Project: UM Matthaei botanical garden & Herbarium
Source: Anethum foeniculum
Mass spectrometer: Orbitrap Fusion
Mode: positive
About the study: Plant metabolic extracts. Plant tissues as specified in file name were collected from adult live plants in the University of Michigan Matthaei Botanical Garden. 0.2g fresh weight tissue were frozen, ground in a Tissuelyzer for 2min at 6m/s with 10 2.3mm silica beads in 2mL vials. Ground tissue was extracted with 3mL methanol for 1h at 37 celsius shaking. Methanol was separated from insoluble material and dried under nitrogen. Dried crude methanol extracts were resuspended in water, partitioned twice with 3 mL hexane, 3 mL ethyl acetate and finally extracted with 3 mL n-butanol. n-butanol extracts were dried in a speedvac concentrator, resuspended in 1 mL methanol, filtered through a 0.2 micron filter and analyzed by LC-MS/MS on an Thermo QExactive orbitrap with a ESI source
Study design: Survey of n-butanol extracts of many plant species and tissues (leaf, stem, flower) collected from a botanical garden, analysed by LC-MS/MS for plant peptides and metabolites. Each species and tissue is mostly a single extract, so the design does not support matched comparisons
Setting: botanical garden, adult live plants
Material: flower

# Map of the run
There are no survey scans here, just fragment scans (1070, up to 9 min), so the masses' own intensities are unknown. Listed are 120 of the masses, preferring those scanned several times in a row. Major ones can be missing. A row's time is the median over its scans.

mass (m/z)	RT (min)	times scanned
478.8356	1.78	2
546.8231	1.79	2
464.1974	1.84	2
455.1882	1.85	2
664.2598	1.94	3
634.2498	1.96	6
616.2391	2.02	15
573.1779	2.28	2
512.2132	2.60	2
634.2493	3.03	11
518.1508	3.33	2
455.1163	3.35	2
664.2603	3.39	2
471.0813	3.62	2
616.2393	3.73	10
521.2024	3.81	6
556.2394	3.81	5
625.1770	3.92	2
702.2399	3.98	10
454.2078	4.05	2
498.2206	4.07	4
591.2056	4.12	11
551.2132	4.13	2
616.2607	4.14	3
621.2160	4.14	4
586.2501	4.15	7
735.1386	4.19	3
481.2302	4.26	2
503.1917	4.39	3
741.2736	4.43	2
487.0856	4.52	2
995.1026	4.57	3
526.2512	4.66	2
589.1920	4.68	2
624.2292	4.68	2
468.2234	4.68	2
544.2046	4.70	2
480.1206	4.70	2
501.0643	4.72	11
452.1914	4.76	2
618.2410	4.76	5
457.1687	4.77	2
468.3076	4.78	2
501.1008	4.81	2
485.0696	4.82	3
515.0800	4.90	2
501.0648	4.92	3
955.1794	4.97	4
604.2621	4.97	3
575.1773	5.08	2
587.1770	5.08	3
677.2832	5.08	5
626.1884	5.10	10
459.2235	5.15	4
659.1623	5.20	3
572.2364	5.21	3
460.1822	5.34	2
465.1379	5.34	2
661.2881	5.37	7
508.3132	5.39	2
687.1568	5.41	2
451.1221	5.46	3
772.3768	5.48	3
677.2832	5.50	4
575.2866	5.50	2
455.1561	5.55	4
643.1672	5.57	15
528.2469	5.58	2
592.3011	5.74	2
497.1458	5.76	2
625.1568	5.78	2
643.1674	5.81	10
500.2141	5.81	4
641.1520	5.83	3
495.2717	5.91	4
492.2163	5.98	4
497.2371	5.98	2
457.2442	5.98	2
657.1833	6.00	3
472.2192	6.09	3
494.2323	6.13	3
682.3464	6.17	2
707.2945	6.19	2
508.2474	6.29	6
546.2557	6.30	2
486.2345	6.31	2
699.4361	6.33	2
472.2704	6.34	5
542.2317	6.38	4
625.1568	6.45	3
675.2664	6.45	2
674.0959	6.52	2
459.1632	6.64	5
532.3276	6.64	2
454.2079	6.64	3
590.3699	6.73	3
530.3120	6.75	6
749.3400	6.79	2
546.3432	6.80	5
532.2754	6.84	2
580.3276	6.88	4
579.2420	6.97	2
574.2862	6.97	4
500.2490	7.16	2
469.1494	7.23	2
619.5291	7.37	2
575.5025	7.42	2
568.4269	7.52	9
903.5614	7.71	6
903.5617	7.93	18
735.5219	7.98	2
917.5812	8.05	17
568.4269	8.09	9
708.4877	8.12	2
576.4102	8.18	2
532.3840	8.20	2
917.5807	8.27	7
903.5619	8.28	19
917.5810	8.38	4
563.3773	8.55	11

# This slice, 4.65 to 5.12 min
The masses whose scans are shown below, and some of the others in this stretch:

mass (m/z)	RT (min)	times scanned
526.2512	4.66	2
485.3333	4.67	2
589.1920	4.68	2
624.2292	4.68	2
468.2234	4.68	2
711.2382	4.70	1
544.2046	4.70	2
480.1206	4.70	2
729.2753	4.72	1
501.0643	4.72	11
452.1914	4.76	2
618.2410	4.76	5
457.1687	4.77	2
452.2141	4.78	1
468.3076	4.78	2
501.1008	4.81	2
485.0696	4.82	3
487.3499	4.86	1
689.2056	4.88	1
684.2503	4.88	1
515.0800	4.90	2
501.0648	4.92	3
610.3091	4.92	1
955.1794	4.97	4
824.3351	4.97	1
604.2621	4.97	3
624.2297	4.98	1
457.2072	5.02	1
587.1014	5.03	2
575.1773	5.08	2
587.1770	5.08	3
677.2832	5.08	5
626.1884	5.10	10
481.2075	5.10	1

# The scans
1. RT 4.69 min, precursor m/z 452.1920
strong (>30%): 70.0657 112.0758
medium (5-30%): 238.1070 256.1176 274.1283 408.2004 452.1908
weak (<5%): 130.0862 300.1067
Tentative formulas, best first: C22H30NO9+, score 0.79. Assuming C22H30NO9+: fragment formulas: 408.2004 C21H30NO7+, 300.1067 C13H18NO7+, 274.1283 C12H20NO6+, 256.1176 C12H18NO5+, 238.1070 C12H16NO4+. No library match.

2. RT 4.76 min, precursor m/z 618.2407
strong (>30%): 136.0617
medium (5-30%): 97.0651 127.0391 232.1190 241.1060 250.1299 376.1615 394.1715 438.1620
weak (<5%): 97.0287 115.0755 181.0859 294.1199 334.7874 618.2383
Low-mass fragments fit 127.0391 C6H7O3+, 97.0651 C6H9O+. No formula scored well. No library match.

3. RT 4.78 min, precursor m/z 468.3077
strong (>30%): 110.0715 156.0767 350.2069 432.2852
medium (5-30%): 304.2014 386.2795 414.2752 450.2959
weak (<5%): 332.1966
C24H42N3O6+; most likely C24H41N3O6 as [M+H]+. No structure assigned.
Fragment ions:
- 450.2959 C24H40N3O5+ loss of H2O
- 432.2852 C24H38N3O4+ loss of 2 H2O
- 414.2752 C24H36N3O3+ loss of 3 H2O
- 386.2795 C23H36N3O2+
- 350.2069 C18H28N3O4+
- 304.2014 C17H26N3O2+
- 156.0767 C6H10N3O2+
- 110.0715 C5H8N3+

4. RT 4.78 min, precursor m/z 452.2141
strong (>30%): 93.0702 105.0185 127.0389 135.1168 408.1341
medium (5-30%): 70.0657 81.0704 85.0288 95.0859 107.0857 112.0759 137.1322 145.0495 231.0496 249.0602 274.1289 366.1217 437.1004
Ion formula C19H34NO11+; adduct and structure open.
Fragment ions:
- 274.1289 C12H20NO6+
- 249.0602 C9H13O8+
- 231.0496 C9H11O7+
- 145.0495 C6H9O4+
- 137.1322 C10H17+
- 135.1168 C10H15+
- 127.0389 C6H7O3+
- 107.0857 C8H11+
- 105.0185 C3H5O4+
- 95.0859 C7H11+
- 93.0702 C7H9+
- 85.0288 C4H5O2+
- 81.0704 C6H9+

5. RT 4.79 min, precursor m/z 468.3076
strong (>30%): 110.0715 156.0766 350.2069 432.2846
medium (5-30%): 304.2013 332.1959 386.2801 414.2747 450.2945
C24H42N3O6+; most likely C24H41N3O6 as [M+H]+. No structure assigned.
Fragment ions:
- 450.2945 C24H40N3O5+ loss of H2O
- 432.2846 C24H38N3O4+ loss of 2 H2O
- 414.2747 C24H36N3O3+ loss of 3 H2O
- 386.2801 C23H36N3O2+
- 350.2069 C18H28N3O4+
- 304.2013 C17H26N3O2+
- 156.0766 C6H10N3O2+
- 110.0715 C5H8N3+

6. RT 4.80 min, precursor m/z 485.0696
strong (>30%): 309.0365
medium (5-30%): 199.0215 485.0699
[M+Na]+ of C21H18O12; a weak lead is Kaempferol 3-glucuronide, O=C(O)C1OC(Oc2c(-c3ccc(O)cc3)oc3cc(O)cc(O)c3c2=O)C(O)C(O)C1O or something close to it.
Fragment ions:
- 485.0699 precursor
- 309.0365 C15H10NaO6+
- 199.0215 C6H8NaO6+

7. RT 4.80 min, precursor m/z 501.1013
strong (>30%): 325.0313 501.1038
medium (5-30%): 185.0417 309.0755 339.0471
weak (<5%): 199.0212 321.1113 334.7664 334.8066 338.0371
C22H22NaO12+; most likely C22H22O12 as [M+Na]+. No structure assigned.
Fragment ions:
- 501.1038 precursor
- 339.0471 C16H12NaO7+
- 325.0313 C15H10NaO7+
- 309.0755 C18H13O5+
- 199.0212 C6H8NaO6+
- 185.0417 C6H10NaO5+
Candidates for C22H22O12 [M+Na]+, with the chance of each:
- Rhamnetin 3-galactoside, COc1cc(O)c2c(=O)c(OC3OC(CO)C(O)C(O)C3O)c(-c3ccc(O)c(O)c3)oc2c1, p=0.05
- Isorhamnetin-3-O-glucoside, COc1cc(-c2oc3cc(O)cc(O)c3c(=O)c2OC2OC(CO)C(O)C(O)C2O)ccc1O, p=0.04
- Nepitrin, COc1c(OC2OC(CO)C(O)C(O)C2O)cc2oc(-c3ccc(O)c(O)c3)cc(=O)c2c1O, p=0.04
- none of these, p=0.87

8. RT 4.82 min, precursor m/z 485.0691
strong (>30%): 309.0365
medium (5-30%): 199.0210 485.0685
[M+Na]+ of C21H18O12; a weak lead is Kaempferol 3-glucuronide, O=C(O)C1OC(Oc2c(-c3ccc(O)cc3)oc3cc(O)cc(O)c3c2=O)C(O)C(O)C1O or something close to it.
Fragment ions:
- 485.0685 precursor
- 309.0365 C15H10NaO6+
- 199.0210 C6H8NaO6+

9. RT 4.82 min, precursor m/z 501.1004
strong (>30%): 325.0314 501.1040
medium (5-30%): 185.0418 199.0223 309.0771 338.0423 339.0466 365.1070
C22H22NaO12+; most likely C22H22O12 as [M+Na]+. No structure assigned.
Fragment ions:
- 501.1040 precursor
- 339.0466 C16H12NaO7+
- 325.0314 C15H10NaO7+
- 309.0771 C18H13O5+
- 199.0223 C6H8NaO6+
- 185.0418 C6H10NaO5+
Candidates for C22H22O12 [M+Na]+, with the chance of each:
- Rhamnetin 3-galactoside, COc1cc(O)c2c(=O)c(OC3OC(CO)C(O)C(O)C3O)c(-c3ccc(O)c(O)c3)oc2c1, p=0.05
- Isorhamnetin-3-O-glucoside, COc1cc(-c2oc3cc(O)cc(O)c3c(=O)c2OC2OC(CO)C(O)C(O)C2O)ccc1O, p=0.04
- Nepitrin, COc1c(OC2OC(CO)C(O)C(O)C2O)cc2oc(-c3ccc(O)c(O)c3)cc(=O)c2c1O, p=0.04
- none of these, p=0.87

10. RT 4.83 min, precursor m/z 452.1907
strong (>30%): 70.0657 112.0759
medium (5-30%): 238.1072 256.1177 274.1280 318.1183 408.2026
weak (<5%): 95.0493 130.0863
Tentative formulas, best first: C22H30NO9+, score 0.69. Assuming C22H30NO9+: fragments: 408.2026 C21H30NO7+, 318.1183 C13H20NO8+, 274.1280 C12H20NO6+, 256.1177 C12H18NO5+, 238.1072 C12H16NO4+, 95.0493 C6H7O+. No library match.

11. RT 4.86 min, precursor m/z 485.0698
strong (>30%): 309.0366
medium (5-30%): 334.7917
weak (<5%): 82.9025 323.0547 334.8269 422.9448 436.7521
[M+Na]+ of C21H18O12; a weak lead is Kaempferol 3-glucuronide, O=C(O)C1OC(Oc2c(-c3ccc(O)cc3)oc3cc(O)cc(O)c3c2=O)C(O)C(O)C1O or something close to it. A better scan would help confirm this.
Fragment ions:
- 323.0547 C18H11O6+
- 309.0366 C15H10NaO6+

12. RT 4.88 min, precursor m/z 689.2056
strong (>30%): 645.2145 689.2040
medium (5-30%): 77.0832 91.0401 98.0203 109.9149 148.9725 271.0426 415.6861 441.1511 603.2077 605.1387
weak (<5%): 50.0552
C31H38NaO16+; most likely C31H38O16 as [M+Na]+. No structure assigned.
Fragment ions:
- 689.2040 precursor
- 645.2145 C30H38NaO14+ loss of CO2
- 441.1511 C22H26NaO8+
- 271.0426 C9H12NaO8+

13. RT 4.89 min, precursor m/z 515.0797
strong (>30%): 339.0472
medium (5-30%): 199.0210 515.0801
[M+Na]+ of C22H20O13; a weak lead is COc1cc(-c2oc3cc(O)cc(O)c3c(=O)c2OC2OC(C(=O)O)C(O)C(O)C2O)ccc1O or something close to it.
Fragment ions:
- 515.0801 precursor
- 339.0472 C16H12NaO7+
- 199.0210 C6H8NaO6+

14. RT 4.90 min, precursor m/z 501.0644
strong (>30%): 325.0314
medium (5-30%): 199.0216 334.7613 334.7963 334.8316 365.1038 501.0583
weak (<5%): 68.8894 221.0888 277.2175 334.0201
Ion formula C21H18NaO13+; adduct and structure open. A better scan would help confirm this.
Fragment ions:
- 325.0314 C15H10NaO7+
- 199.0216 C6H8NaO6+

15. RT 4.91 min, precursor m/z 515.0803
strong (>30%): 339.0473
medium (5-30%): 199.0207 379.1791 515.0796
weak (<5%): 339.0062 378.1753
[M+Na]+ of C22H20O13; a weak lead is COc1cc(-c2oc3cc(O)cc(O)c3c(=O)c2OC2OC(C(=O)O)C(O)C(O)C2O)ccc1O or something close to it.
Fragment ions:
- 515.0796 precursor
- 339.0473 C16H12NaO7+
- 199.0207 C6H8NaO6+

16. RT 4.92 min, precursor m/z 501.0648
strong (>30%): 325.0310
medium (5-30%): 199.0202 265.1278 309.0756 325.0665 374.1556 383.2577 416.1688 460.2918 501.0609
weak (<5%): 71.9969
Ion formula C21H18NaO13+; adduct and structure open. A better scan would help confirm this.
Fragment ions:
- 501.0609 precursor
- 325.0310 C15H10NaO7+
- 309.0756 C18H13O5+

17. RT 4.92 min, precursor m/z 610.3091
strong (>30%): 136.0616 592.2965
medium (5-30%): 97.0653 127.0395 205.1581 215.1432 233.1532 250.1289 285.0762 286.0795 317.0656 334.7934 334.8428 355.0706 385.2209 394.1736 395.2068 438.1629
Ion formula probably C27H48NO14+. A better scan would help confirm this.

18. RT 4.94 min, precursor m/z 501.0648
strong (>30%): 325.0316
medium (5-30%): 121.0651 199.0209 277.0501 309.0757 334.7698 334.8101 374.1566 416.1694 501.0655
C21H18NaO13+; most likely C21H18O13 as [M+Na]+. No structure assigned.
Fragment ions:
- 501.0655 precursor
- 325.0316 C15H10NaO7+
- 309.0757 C18H13O5+
- 277.0501 C17H9O4+
- 199.0209 C6H8NaO6+
- 121.0651 C8H9O+
Candidates for C21H18O13 [M+Na]+, with the chance of each:
- Quercetin-3-O-glucuronide, O=C(O)C1OC(Oc2c(-c3ccc(O)c(O)c3)oc3cc(O)cc(O)c3c2=O)C(O)C(O)C1O, p=0.16
- none of these, p=0.84

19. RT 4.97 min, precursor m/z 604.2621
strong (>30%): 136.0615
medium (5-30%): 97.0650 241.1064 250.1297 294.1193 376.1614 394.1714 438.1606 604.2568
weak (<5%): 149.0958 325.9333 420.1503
Low-mass fragments fit 97.0650 C6H9O+. Tentative formulas, best first: C31H39N3NaO8+, score 0.12. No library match.

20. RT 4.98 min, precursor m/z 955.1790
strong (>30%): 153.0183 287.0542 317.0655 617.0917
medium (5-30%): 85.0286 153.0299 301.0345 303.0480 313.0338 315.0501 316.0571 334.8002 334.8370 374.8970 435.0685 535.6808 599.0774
Low-mass fragments fit 153.0299 C6H5N2O3+, 85.0286 C4H5O2+. No formula scored well. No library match.

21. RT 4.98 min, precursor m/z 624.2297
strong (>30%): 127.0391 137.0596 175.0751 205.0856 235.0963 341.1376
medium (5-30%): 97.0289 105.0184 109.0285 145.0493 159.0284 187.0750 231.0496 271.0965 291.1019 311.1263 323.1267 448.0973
C29H38NO14+; most likely C29H34O14 as [M+NH4]+. No structure assigned.
Fragment ions:
- 341.1376 C20H21O5+
- 323.1267 C20H19O4+
- 291.1019 C19H15O3+
- 271.0965 C16H15O4+
- 235.0963 C13H15O4+
- 231.0496 C9H11O7+
- 205.0856 C12H13O3+
- 187.0750 C12H11O2+
- 175.0751 C11H11O2+
- 159.0284 C6H7O5+
- 145.0493 C6H9O4+
- 137.0596 C8H9O2+
- 127.0391 C6H7O3+
- 109.0285 C6H5O2+
- 105.0184 C3H5O4+
- 97.0289 C5H5O2+
Candidates for C29H34O14 [M+NH4]+, with the chance of each:
- COc1cc(C2OCC3C(c4ccc(OC5OC(COC(=O)CC(=O)O)C(O)C(O)C5O)c(OC)c4)OCC23)ccc1O (in silico), p=0.15
- none of these, p=0.85

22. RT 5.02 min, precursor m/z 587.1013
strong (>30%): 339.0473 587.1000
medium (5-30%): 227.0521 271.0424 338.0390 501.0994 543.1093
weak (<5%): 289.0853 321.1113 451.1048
C25H24NaO15+; most likely C25H24O15 as [M+Na]+. No structure assigned.
Fragment ions:
- 587.1000 precursor
- 543.1093 C24H24NaO13+ loss of CO2
- 501.0994 C22H22NaO12+ loss of C3H2O3
- 451.1048 C24H19O9+
- 339.0473 C16H12NaO7+
- 338.0390 C16H11NaO7+•
- 271.0424 C9H12NaO8+
- 227.0521 C8H12NaO6+
Candidates for C25H24O15 [M+Na]+, with the chance of each:
- Isorhamnetin 3-(6''-malonylglucoside), COc1cc(-c2oc3cc(O)cc(O)c3c(=O)c2OC2OC(COC(=O)CC(=O)O)C(O)C(O)C2O)ccc1O, p=0.23
- COc1cc(O)c2c(=O)c(OC3OC(COC(=O)CC(=O)O)C(O)C(O)C3O)c(-c3ccc(O)c(O)c3)oc2c1 (in silico), p=0.09
- COc1ccc(-c2oc3cc(O)cc(O)c3c(=O)c2OC2OC(COC(=O)CC(=O)O)C(O)C(O)C2O)cc1O (in silico), p=0.03
- none of these, p=0.65

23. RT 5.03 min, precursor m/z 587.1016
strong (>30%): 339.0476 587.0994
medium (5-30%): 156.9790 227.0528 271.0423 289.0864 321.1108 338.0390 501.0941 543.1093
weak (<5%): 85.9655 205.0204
C25H24NaO15+; most likely C25H24O15 as [M+Na]+. No structure assigned.
Fragment ions:
- 587.0994 precursor
- 543.1093 C24H24NaO13+ loss of CO2
- 339.0476 C16H12NaO7+
- 338.0390 C16H11NaO7+•
- 289.0864 C19H13O3+
- 271.0423 C9H12NaO8+
- 227.0528 C8H12NaO6+
Candidates for C25H24O15 [M+Na]+, with the chance of each:
- Isorhamnetin 3-(6''-malonylglucoside), COc1cc(-c2oc3cc(O)cc(O)c3c(=O)c2OC2OC(COC(=O)CC(=O)O)C(O)C(O)C2O)ccc1O, p=0.23
- COc1cc(O)c2c(=O)c(OC3OC(COC(=O)CC(=O)O)C(O)C(O)C3O)c(-c3ccc(O)c(O)c3)oc2c1 (in silico), p=0.09
- COc1ccc(-c2oc3cc(O)cc(O)c3c(=O)c2OC2OC(COC(=O)CC(=O)O)C(O)C(O)C2O)cc1O (in silico), p=0.03
- none of these, p=0.65

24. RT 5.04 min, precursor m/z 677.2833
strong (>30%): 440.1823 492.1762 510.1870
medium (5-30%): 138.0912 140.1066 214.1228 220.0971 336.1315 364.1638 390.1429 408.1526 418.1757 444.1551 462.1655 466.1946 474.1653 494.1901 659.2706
C35H41N4O10+; most likely C35H40N4O10 as [M+H]+. No structure assigned. Likely class: Tetrapyrroles and derivatives. A better scan would help confirm this.
Fragment ions:
- 659.2706 C35H39N4O9+ loss of H2O
- 510.1870 C26H28N3O8+
- 492.1762 C26H26N3O7+
- 474.1653 C26H24N3O6+
- 462.1655 C25H24N3O6+
- 444.1551 C25H22N3O5+
- 440.1823 C23H26N3O6+
- 418.1757 C24H24N3O4+
- 220.0971 C12H14NO3+
- 214.1228 C14H16NO+
- 140.1066 C8H14NO+
- 138.0912 C8H12NO+

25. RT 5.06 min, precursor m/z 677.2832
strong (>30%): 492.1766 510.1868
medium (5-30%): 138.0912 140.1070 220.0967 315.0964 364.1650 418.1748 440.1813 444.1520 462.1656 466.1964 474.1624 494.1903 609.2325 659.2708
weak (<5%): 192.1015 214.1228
C35H41N4O10+; most likely C35H40N4O10 as [M+H]+. No structure assigned. A better scan would help confirm this.
Fragment ions:
- 659.2708 C35H39N4O9+ loss of H2O
- 510.1868 C26H28N3O8+
- 492.1766 C26H26N3O7+
- 466.1964 C25H28N3O6+
- 462.1656 C25H24N3O6+
- 444.1520 C22H24N2O8+•
- 440.1813 C23H26N3O6+
- 418.1748 C24H24N3O4+
- 364.1650 C21H22N3O3+
- 315.0964 C16H15N2O5+
- 220.0967 C12H14NO3+
- 214.1228 C14H16NO+
- 192.1015 C11H14NO2+
- 140.1070 C8H14NO+
- 138.0912 C8H12NO+

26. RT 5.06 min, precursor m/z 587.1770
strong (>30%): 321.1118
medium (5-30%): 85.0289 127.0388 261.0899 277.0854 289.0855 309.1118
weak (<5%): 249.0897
Ion formula C29H31O13+; adduct and structure open.
Fragment ions:
- 321.1118 C20H17O4+
- 309.1118 C19H17O4+
- 289.0855 C19H13O3+
- 277.0854 C18H13O3+
- 261.0899 C18H13O2+
- 127.0388 C6H7O3+
- 85.0289 C4H5O2+

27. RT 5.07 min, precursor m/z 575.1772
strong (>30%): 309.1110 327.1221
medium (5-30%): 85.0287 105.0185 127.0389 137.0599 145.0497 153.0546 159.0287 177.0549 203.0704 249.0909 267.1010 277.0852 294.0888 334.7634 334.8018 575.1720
Ion formula probably C28H31O13+.
Fragment ions:
- 575.1720 precursor
- 327.1221 C19H19O5+
- 309.1110 C19H17O4+
- 277.0852 C18H13O3+
- 267.1010 C17H15O3+
- 249.0909 C17H13O2+
- 203.0704 C12H11O3+
- 177.0549 C10H9O3+
- 159.0287 C6H7O5+
- 153.0546 C8H9O3+
- 145.0497 C6H9O4+
- 137.0599 C8H9O2+
- 127.0389 C6H7O3+
- 105.0185 C3H5O4+
- 85.0287 C4H5O2+

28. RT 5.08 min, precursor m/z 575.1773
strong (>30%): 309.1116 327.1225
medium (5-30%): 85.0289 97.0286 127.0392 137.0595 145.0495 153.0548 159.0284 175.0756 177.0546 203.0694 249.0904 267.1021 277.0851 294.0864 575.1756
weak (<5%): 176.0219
Ion formula probably C28H31O13+.
Fragment ions:
- 575.1756 precursor
- 327.1225 C19H19O5+
- 309.1116 C19H17O4+
- 277.0851 C18H13O3+
- 267.1021 C17H15O3+
- 249.0904 C17H13O2+
- 177.0546 C10H9O3+
- 175.0756 C11H11O2+
- 159.0284 C6H7O5+
- 153.0548 C8H9O3+
- 145.0495 C6H9O4+
- 137.0595 C8H9O2+
- 127.0392 C6H7O3+
- 97.0286 C5H5O2+
- 85.0289 C4H5O2+

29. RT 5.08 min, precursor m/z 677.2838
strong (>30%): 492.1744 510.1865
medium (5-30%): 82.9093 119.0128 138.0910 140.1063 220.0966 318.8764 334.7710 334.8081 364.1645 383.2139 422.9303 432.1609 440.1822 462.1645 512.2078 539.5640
C35H41N4O10+; most likely C35H40N4O10 as [M+H]+. No structure assigned. A better scan would help confirm this.
Fragment ions:
- 512.2078 C31H30NO6+
- 510.1865 C26H28N3O8+
- 440.1822 C23H26N3O6+
- 432.1609 C17H26N3O10+
- 364.1645 C21H22N3O3+
- 220.0966 C12H14NO3+
- 140.1063 C8H14NO+
- 138.0910 C8H12NO+

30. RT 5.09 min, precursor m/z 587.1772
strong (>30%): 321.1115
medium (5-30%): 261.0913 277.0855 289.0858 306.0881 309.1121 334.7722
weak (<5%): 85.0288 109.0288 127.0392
Ion formula C29H31O13+; adduct and structure open.
Fragment ions:
- 321.1115 C20H17O4+
- 309.1121 C19H17O4+
- 289.0858 C19H13O3+
- 277.0855 C18H13O3+
- 261.0913 C18H13O2+
- 127.0392 C6H7O3+
- 109.0288 C6H5O2+
- 85.0288 C4H5O2+

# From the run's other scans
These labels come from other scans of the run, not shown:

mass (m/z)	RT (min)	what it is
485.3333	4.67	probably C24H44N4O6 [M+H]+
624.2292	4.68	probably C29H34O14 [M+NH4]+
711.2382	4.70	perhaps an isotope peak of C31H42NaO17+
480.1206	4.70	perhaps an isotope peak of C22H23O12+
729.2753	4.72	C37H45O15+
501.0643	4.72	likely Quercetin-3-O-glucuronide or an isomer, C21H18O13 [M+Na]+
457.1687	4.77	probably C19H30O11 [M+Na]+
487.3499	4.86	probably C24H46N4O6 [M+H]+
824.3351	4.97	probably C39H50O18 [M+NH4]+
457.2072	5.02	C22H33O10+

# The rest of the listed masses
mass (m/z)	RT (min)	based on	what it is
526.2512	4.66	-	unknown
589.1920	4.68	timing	probably [M+H-H2O]+ of the molecule that gives 624.2292 (C29H34O14)
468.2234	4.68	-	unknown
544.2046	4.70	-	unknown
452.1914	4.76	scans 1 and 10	unknown
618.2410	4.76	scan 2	unknown
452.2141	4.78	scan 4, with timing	probably [M+NH4]+ of the molecule that gives 457.1687 (C19H30O11)
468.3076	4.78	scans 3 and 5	probably C24H41N3O6 [M+H]+
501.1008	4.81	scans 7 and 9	probably C22H22O12 [M+Na]+
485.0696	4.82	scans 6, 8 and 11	tentatively Kaempferol 3-glucuronide or an isomer, C21H18O12 [M+Na]+
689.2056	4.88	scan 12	probably C31H38O16 [M+Na]+
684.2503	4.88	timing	probably [M+NH4]+ of the molecule that gives 689.2056 (C31H38O16)
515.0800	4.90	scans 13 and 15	tentatively COc1cc(-c2oc3cc(O)cc(O)c3c(=O)c2OC2OC(C(=O)O)C(O)C(O)C2O)ccc1O or an isomer, C22H20O13 [M+Na]+
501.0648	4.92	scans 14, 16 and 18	probably C21H18O13 [M+Na]+
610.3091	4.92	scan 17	tentatively C27H48NO14+
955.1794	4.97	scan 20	unknown
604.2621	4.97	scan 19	unknown
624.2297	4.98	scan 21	probably C29H34O14 [M+NH4]+
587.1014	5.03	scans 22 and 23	probably C25H24O15 [M+Na]+
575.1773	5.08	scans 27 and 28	tentatively C28H31O13+
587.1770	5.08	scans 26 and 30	C29H31O13+
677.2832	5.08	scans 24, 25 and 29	probably C35H40N4O10 [M+H]+
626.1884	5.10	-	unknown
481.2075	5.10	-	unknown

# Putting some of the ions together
- At 4.68 min, 2 masses probably come from one molecule, C29H34O14: 624.2292 [M+NH4]+ and 589.1920 [M+H-H2O]+.
- At 4.77 min, 2 masses probably come from one molecule, C19H30O11: 457.1687 [M+Na]+ and 452.2141 [M+NH4]+.
- At 4.88 min, 2 masses probably come from one molecule, C31H38O16: 689.2056 [M+Na]+ and 684.2503 [M+NH4]+.